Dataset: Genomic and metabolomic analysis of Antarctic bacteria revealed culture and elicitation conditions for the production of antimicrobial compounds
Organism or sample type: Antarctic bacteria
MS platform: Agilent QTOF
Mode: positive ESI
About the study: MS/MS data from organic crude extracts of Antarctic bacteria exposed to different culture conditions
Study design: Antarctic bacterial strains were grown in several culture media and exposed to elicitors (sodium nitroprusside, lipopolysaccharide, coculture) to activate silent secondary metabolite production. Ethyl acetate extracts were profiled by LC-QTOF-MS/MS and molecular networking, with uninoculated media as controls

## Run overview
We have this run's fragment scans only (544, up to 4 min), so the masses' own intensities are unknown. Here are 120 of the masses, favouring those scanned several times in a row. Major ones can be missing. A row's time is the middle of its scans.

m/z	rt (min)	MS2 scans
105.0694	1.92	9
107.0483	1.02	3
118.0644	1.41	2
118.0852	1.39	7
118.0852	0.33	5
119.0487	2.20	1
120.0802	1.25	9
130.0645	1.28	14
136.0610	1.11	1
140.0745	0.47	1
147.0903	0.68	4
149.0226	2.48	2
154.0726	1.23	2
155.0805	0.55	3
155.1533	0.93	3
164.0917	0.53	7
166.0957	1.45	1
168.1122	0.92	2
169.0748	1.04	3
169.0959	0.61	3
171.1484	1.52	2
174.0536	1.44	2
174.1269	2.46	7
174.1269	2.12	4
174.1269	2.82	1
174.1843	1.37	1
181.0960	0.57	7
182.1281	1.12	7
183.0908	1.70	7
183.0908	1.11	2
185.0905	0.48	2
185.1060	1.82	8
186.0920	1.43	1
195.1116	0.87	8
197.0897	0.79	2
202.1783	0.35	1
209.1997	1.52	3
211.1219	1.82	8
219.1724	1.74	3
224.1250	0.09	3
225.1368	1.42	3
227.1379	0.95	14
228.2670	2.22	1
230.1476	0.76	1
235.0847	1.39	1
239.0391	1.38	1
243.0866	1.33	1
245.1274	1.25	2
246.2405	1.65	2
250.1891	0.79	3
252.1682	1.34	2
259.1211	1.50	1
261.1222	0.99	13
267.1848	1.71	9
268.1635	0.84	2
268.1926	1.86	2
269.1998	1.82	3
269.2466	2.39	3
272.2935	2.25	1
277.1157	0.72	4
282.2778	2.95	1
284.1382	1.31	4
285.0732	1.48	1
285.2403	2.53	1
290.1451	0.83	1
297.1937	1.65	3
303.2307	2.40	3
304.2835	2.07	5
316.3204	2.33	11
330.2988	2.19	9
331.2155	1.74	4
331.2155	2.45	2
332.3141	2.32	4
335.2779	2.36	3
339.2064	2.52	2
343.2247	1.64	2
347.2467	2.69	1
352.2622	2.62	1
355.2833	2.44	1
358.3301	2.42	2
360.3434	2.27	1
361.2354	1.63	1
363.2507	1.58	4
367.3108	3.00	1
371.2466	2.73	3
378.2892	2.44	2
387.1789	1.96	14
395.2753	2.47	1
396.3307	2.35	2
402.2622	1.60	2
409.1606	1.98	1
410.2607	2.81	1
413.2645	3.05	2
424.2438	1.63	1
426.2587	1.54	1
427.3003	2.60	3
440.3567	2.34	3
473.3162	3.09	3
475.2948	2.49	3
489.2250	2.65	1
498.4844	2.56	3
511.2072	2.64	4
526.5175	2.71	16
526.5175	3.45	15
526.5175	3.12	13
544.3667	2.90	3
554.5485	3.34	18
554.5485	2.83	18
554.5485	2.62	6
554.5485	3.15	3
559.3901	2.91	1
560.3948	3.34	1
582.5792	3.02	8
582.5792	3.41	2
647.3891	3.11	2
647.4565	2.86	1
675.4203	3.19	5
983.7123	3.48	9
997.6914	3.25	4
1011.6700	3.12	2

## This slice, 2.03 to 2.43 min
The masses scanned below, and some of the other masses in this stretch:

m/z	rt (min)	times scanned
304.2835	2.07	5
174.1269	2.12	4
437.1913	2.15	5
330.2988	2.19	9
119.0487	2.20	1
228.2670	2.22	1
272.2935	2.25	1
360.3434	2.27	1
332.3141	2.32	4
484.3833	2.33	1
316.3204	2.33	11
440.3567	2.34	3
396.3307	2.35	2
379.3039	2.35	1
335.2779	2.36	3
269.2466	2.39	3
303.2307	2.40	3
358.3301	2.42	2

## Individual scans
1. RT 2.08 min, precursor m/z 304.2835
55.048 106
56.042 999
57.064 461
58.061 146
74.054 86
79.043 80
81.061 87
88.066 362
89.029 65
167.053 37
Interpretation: Best ion formula, uncertain: C17H38NO3+. Another ion of the same compound would help confirm this. Much of the strong signal is not assigned to this ion.

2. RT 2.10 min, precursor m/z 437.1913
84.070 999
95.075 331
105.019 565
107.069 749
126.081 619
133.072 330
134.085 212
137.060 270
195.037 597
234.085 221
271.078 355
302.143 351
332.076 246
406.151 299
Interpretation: Best ion formula, uncertain: C24H30NaO6+. This scan alone may not settle the call. Much of the strong signal is not assigned to this ion.

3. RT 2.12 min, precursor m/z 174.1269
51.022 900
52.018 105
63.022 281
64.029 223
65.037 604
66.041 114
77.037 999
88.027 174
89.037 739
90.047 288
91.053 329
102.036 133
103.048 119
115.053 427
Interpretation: Tentatively 2,2,4-Trimethyl-1,2-dihydroquinoline, CC1=CC(C)(C)Nc2ccccc21 (C12H15N, [M+H]+).
Structure candidates for C12H15N [M+H]+, most likely first:
2,2,4-Trimethyl-1,2-dihydroquinoline, CC1=CC(C)(C)Nc2ccccc21 (0.54)
something else (0.46)
Annotated peaks:
115.053 C9H7+ (loss of C3H9N)
91.053 C7H7+ (loss of C5H9N)
89.037 C7H5+ (loss of C5H11N)
77.037 C6H5+ (loss of C6H11N)
65.037 C5H5+
63.022 C5H3+
52.018 C3H2N+
51.022 C4H3+

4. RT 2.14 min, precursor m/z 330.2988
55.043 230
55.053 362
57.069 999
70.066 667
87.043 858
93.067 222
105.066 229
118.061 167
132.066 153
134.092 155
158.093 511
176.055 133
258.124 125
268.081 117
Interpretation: Best ion formula, uncertain: C19H40NO3+.
Annotated peaks:
87.043 C4H7O2+
57.069 C4H9+
55.053 C4H7+

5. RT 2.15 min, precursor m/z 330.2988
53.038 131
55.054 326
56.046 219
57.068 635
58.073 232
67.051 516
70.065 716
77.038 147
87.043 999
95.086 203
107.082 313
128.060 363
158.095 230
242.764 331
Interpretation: Best ion formula, uncertain: C19H40NO3+.
Annotated peaks:
95.086 C7H11+
87.043 C4H7O2+
77.038 C6H5+
57.068 C4H9+
55.054 C4H7+
53.038 C4H5+

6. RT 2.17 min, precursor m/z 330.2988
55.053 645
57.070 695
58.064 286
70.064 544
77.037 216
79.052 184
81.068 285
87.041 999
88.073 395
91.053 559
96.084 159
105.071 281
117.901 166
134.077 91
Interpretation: The ion is C19H40NO3+.
Annotated peaks:
91.053 C7H7+
77.037 C6H5+
70.064 C4H8N+
58.064 C3H8N+
57.070 C4H9+
55.053 C4H7+

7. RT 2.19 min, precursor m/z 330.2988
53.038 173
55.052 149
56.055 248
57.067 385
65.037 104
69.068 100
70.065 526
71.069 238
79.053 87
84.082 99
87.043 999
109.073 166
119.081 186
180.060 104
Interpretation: Best ion formula, uncertain: C19H40NO3+.
Annotated peaks:
87.043 C4H7O2+
84.082 C5H10N+
79.053 C6H7+
70.065 C4H8N+
69.068 C5H9+
65.037 C5H5+
53.038 C4H5+

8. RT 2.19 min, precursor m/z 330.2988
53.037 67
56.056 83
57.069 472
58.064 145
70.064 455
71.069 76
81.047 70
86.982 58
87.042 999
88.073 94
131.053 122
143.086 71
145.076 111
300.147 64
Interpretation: The ion is C19H40NO3+. This scan alone may not settle the call. Much of the strong signal is not assigned to this ion.

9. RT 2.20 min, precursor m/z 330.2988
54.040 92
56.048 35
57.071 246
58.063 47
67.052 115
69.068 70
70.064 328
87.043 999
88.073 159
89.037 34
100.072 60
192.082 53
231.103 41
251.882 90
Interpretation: Ion C19H40NO3+, likely [M+H]+ of C19H39NO3; structure open.
Annotated peaks:
87.043 C4H7O2+
70.064 C4H8N+
58.063 C3H8N+
57.071 C4H9+

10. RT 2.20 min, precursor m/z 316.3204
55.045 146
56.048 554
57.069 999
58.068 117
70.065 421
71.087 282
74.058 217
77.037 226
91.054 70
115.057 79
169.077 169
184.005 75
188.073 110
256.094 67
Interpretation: Ion C19H42NO2+, likely [M+H]+ of C19H41NO2; structure open.
Structure candidates, most likely first:
Isopropyl palmitate, CCCCCCCCCCCCCCCC(=O)OC(C)C as [M+NH4]+ (0.11)
3-(dioctylamino)propane-1,2-diol, CCCCCCCCN(CCCCCCCC)CC(O)CO as [M+H]+ (0.03)
something else (0.86)
Annotated peaks:
70.065 C4H8N+
57.069 C4H9+
56.048 C3H6N+

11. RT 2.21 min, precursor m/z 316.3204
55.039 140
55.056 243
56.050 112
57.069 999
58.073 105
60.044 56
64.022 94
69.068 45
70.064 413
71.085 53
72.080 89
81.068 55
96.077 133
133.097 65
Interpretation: The ion is C19H42NO2+. This scan alone may not settle the call.
Annotated peaks:
81.068 C6H9+
71.085 C5H11+
57.069 C4H9+

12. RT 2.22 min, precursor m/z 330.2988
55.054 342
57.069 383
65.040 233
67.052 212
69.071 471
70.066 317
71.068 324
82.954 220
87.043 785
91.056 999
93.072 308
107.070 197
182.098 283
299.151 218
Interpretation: Best ion formula, uncertain: C19H40NO3+.

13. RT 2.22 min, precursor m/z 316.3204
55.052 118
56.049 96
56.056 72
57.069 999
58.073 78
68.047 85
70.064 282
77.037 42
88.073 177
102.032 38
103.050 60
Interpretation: [M+H]+ of C19H41NO2; a weak lead is 2-[2-hydroxyethyl(pentadecyl)amino]ethanol, CCCCCCCCCCCCCCCN(CCO)CCO or something close to it. Class: Organonitrogen compounds.
Annotated peaks:
70.064 C4H8N+
57.069 C4H9+
56.049 C3H6N+

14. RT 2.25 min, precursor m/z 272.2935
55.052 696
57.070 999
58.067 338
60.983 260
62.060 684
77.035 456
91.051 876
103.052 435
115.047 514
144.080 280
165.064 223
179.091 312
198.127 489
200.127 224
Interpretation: Best ion formula, uncertain: C17H38NO+. This scan alone may not settle the call. Much of the strong signal is not assigned to this ion.

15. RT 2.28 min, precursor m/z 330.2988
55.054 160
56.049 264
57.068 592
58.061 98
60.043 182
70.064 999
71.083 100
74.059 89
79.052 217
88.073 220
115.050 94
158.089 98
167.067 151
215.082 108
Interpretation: The ion is C19H40NO3+.
Annotated peaks:
79.052 C6H7+
55.054 C4H7+

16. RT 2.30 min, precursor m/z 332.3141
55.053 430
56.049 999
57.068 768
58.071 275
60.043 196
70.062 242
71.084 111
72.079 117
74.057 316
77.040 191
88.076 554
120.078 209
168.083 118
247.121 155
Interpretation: Best ion formula, uncertain: C19H42NO3+. Another ion of the same compound would help confirm this.
Annotated peaks:
88.076 C4H10NO+
72.079 C4H10N+
71.084 C5H11+
60.043 C2H6NO+
56.049 C3H6N+
55.053 C4H7+

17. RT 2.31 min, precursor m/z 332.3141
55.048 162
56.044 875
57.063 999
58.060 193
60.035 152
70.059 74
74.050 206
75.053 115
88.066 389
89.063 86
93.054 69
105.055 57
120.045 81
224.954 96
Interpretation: The ion is C19H42NO3+. This scan alone may not settle the call. Much of the strong signal is not assigned to this ion.

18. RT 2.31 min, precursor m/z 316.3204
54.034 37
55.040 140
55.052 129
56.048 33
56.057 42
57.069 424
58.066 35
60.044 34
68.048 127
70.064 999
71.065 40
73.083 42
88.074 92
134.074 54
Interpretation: [M+H]+ of C19H41NO2; a weak lead is 2-[2-hydroxyethyl(pentadecyl)amino]ethanol, CCCCCCCCCCCCCCCN(CCO)CCO or something close to it. Class: Organonitrogen compounds.
Annotated peaks:
88.074 C4H10NO+
70.064 C4H8N+
68.048 C4H6N+
57.069 C4H9+

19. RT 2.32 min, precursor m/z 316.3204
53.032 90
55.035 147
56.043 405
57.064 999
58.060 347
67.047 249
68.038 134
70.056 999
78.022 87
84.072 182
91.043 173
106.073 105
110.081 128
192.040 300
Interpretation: Best ion formula, uncertain: C19H42NO2+. This scan alone may not settle the call. Much of the strong signal is not assigned to this ion.

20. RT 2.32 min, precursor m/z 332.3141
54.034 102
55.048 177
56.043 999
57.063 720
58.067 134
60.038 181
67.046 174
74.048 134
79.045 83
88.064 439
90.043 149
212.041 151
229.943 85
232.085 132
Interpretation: The ion is C19H42NO3+. This scan alone may not settle the call. Much of the strong signal is not assigned to this ion.

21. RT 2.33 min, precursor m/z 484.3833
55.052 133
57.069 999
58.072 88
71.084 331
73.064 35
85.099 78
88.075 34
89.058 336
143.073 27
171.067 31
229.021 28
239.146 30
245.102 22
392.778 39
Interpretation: [M+NH4]+ of C24H50O8; a weak lead is CCCCCCCCCCOCCOCCOCCOCCOCCOCCOCCO or something close to it. Class: Organooxygen compounds.
Annotated peaks:
89.058 C4H9O2+
71.084 C5H11+
57.069 C4H9+

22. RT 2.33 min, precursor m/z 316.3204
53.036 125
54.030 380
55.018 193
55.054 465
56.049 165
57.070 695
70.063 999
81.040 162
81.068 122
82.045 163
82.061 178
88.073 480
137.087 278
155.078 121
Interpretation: Ion C19H42NO2+, likely [M+H]+ of C19H41NO2; structure open. Much of the strong signal is not assigned to this ion.

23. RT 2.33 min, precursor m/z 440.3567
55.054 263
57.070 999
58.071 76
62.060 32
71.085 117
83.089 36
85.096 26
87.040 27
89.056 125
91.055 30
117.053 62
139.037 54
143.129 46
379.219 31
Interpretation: Ion C22H50NO7+, likely [M+NH4]+ of C22H46O7; structure open. Class: Organooxygen compounds.
Structure candidates for C22H46O7 [M+NH4]+, most likely first:
CCCCCCCCCCOCCOCCOCCOCCOCCOCCO (0.50)
something else (0.50)
Annotated peaks:
139.037 C7H7O3+
71.085 C5H11+
57.070 C4H9+
55.054 C4H7+

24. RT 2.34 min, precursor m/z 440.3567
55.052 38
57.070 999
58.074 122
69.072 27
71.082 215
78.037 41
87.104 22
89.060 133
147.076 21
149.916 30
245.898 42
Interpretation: [M+NH4]+ of C22H46O7; a weak lead is CCCCCCCCCCOCCOCCOCCOCCOCCOCCO or something close to it. This scan alone may not settle the call.
Annotated peaks:
89.060 C4H9O2+
57.070 C4H9+

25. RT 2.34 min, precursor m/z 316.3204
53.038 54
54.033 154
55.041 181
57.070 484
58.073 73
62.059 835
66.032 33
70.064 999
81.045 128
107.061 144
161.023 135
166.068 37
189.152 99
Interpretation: Best ion formula, uncertain: C19H42NO2+. This scan alone may not settle the call.
Structure candidates for C19H38O2 [M+NH4]+, most likely first:
Isopropyl palmitate, CCCCCCCCCCCCCCCC(=O)OC(C)C (0.26)
8-methylnonyl nonanoate, CCCCCCCCC(=O)OCCCCCCCC(C)C (0.03)
something else (0.71)
Annotated peaks:
70.064 C4H8N+
62.059 C2H8NO+
57.070 C4H9+
54.033 C3H4N+
53.038 C4H5+

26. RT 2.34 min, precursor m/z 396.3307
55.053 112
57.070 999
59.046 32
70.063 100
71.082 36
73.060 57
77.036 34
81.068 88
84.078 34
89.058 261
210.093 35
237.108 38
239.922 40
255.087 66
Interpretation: Ion C20H46NO6+, likely [M+NH4]+ of C20H42O6; structure open. Class: Organooxygen compounds. This scan alone may not settle the call.
Structure candidates for C20H42O6 [M+NH4]+, most likely first:
2-[2-[2-[2-(2-decoxyethoxy)ethoxy]ethoxy]ethoxy]ethanol, CCCCCCCCCCOCCOCCOCCOCCOCCO (0.27)
CCCCCCC(C)CCOCCOCCOCCOCCOCCO (0.04)
something else (0.69)
Annotated peaks:
89.058 C4H9O2+
81.068 C6H9+
57.070 C4H9+
55.053 C4H7+

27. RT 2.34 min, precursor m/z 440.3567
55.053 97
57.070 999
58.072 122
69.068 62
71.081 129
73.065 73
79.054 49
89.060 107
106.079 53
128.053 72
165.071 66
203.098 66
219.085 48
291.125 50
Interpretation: Ion C22H50NO7+, likely [M+NH4]+ of C22H46O7; structure open. Class: Organooxygen compounds.
Structure candidates for C22H46O7 [M+NH4]+, most likely first:
CCCCCCCCCCOCCOCCOCCOCCOCCOCCO (0.50)
something else (0.50)
Annotated peaks:
89.060 C4H9O2+
79.054 C6H7+
73.065 C4H9O+
57.070 C4H9+
55.053 C4H7+

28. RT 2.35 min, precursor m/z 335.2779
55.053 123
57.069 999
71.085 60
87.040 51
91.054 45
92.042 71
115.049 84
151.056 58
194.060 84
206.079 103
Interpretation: Best ion formula, uncertain: C18H39O5+.
Structure candidates for C18H38O5 [M+H]+, most likely first:
2-[2-[2-(2-decoxyethoxy)ethoxy]ethoxy]ethanol, CCCCCCCCCCOCCOCCOCCOCCO (0.11)
something else (0.89)
Annotated peaks:
91.054 C7H7+
71.085 C5H11+
57.069 C4H9+
55.053 C4H7+

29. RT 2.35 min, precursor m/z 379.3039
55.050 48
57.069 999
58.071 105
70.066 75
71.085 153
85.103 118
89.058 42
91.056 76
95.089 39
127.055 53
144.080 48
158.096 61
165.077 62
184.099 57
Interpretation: Comes out with scan 26, and together they fit one molecule, C20H42O6, as [M+NH4]+ there and [M+H]+ here. So this ion is probably C20H43O6+.
Annotated peaks:
89.058 C4H9O2+
71.085 C5H11+
57.069 C4H9+

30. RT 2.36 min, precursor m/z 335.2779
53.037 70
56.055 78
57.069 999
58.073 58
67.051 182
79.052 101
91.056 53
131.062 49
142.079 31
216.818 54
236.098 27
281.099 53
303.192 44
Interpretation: Ion C18H39O5+, likely [M+H]+ of C18H38O5; structure open. Class: Organooxygen compounds. This scan alone may not settle the call.
Structure candidates for C18H38O5 [M+H]+, most likely first:
2-[2-[2-(2-decoxyethoxy)ethoxy]ethoxy]ethanol, CCCCCCCCCCOCCOCCOCCOCCO (0.42)
2-[2-[2-[2-(3-methylnonoxy)ethoxy]ethoxy]ethoxy]ethanol, CCCCCCC(C)CCOCCOCCOCCOCCO (0.05)
something else (0.53)
Annotated peaks:
57.069 C4H9+
53.037 C4H5+

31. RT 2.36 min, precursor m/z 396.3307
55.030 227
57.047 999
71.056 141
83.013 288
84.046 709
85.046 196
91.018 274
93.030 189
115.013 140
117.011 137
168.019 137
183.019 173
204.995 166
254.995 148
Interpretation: Best ion formula, uncertain: C20H46NO6+. This scan alone may not settle the call. Much of the strong signal is not assigned to this ion.

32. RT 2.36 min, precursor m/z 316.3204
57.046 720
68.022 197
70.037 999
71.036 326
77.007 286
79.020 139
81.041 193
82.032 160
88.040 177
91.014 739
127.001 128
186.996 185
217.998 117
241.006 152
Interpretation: Best ion formula, uncertain: C19H42NO2+. Much of the strong signal is not assigned to this ion.

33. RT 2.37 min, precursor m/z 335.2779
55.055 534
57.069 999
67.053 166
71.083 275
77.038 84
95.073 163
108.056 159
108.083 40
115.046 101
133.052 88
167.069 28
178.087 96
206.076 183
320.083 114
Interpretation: Best ion formula, uncertain: C18H39O5+.
Structure candidates for C18H38O5 [M+H]+, most likely first:
2-[2-[2-(2-decoxyethoxy)ethoxy]ethoxy]ethanol, CCCCCCCCCCOCCOCCOCCOCCO (0.24)
2-[2-[2-[2-(8-methylnonoxy)ethoxy]ethoxy]ethoxy]ethanol, CC(C)CCCCCCCOCCOCCOCCOCCO (0.04)
2-[2-[2-[2-(3-methylnonoxy)ethoxy]ethoxy]ethoxy]ethanol, CCCCCCC(C)CCOCCOCCOCCOCCO (0.03)
something else (0.69)
Annotated peaks:
77.038 C6H5+
67.053 C5H7+
57.069 C4H9+
55.055 C4H7+

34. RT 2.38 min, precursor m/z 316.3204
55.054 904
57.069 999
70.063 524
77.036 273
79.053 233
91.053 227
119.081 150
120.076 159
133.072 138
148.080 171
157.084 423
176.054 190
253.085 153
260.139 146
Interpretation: The ion is C19H42NO2+. This scan alone may not settle the call. Much of the strong signal is not assigned to this ion.

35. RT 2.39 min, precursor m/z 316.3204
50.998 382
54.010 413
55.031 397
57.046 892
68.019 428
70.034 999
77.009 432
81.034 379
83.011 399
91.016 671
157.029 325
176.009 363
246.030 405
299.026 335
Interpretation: The ion is C19H42NO2+. This scan alone may not settle the call. Much of the strong signal is not assigned to this ion.

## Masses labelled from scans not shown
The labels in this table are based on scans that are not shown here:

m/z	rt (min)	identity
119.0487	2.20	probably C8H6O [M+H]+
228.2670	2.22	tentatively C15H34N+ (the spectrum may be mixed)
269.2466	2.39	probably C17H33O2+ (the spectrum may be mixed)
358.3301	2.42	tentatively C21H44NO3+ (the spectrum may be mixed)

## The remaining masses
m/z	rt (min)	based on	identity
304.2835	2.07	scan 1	tentatively C17H38NO3+ (the spectrum may be mixed)
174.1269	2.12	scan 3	tentatively 2,2,4-Trimethyl-1,2-dihydroquinoline, C12H15N [M+H]+, usually a lab contaminant
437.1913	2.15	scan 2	tentatively C24H30NaO6+ (the spectrum may be mixed)
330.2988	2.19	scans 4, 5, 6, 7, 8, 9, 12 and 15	probably C19H39NO3 [M+H]+
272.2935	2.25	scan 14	tentatively C17H38NO+ (the spectrum may be mixed)
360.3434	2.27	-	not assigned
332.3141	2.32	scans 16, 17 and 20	tentatively C19H42NO3+
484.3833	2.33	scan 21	tentatively CCCCCCCCCCOCCOCCOCCOCCOCCOCCOCCO or an isomer, C24H50O8 [M+NH4]+, usually a lab contaminant
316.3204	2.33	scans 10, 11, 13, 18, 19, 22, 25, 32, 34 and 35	tentatively 2-[2-hydroxyethyl(pentadecyl)amino]ethanol or an isomer, C19H41NO2 [M+H]+, usually a lab contaminant
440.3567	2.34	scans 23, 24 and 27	tentatively CCCCCCCCCCOCCOCCOCCOCCOCCOCCO or an isomer, C22H46O7 [M+NH4]+, usually a lab contaminant
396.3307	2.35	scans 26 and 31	probably C20H42O6 [M+NH4]+
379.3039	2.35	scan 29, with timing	probably [M+H]+ of the molecule that gives 396.3307 (C20H42O6)
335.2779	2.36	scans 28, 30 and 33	probably C18H38O5 [M+H]+
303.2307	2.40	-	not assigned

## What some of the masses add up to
- At 2.35 min, 2 masses probably come from one molecule, C20H42O6: 396.3307 [M+NH4]+ and 379.3039 [M+H]+.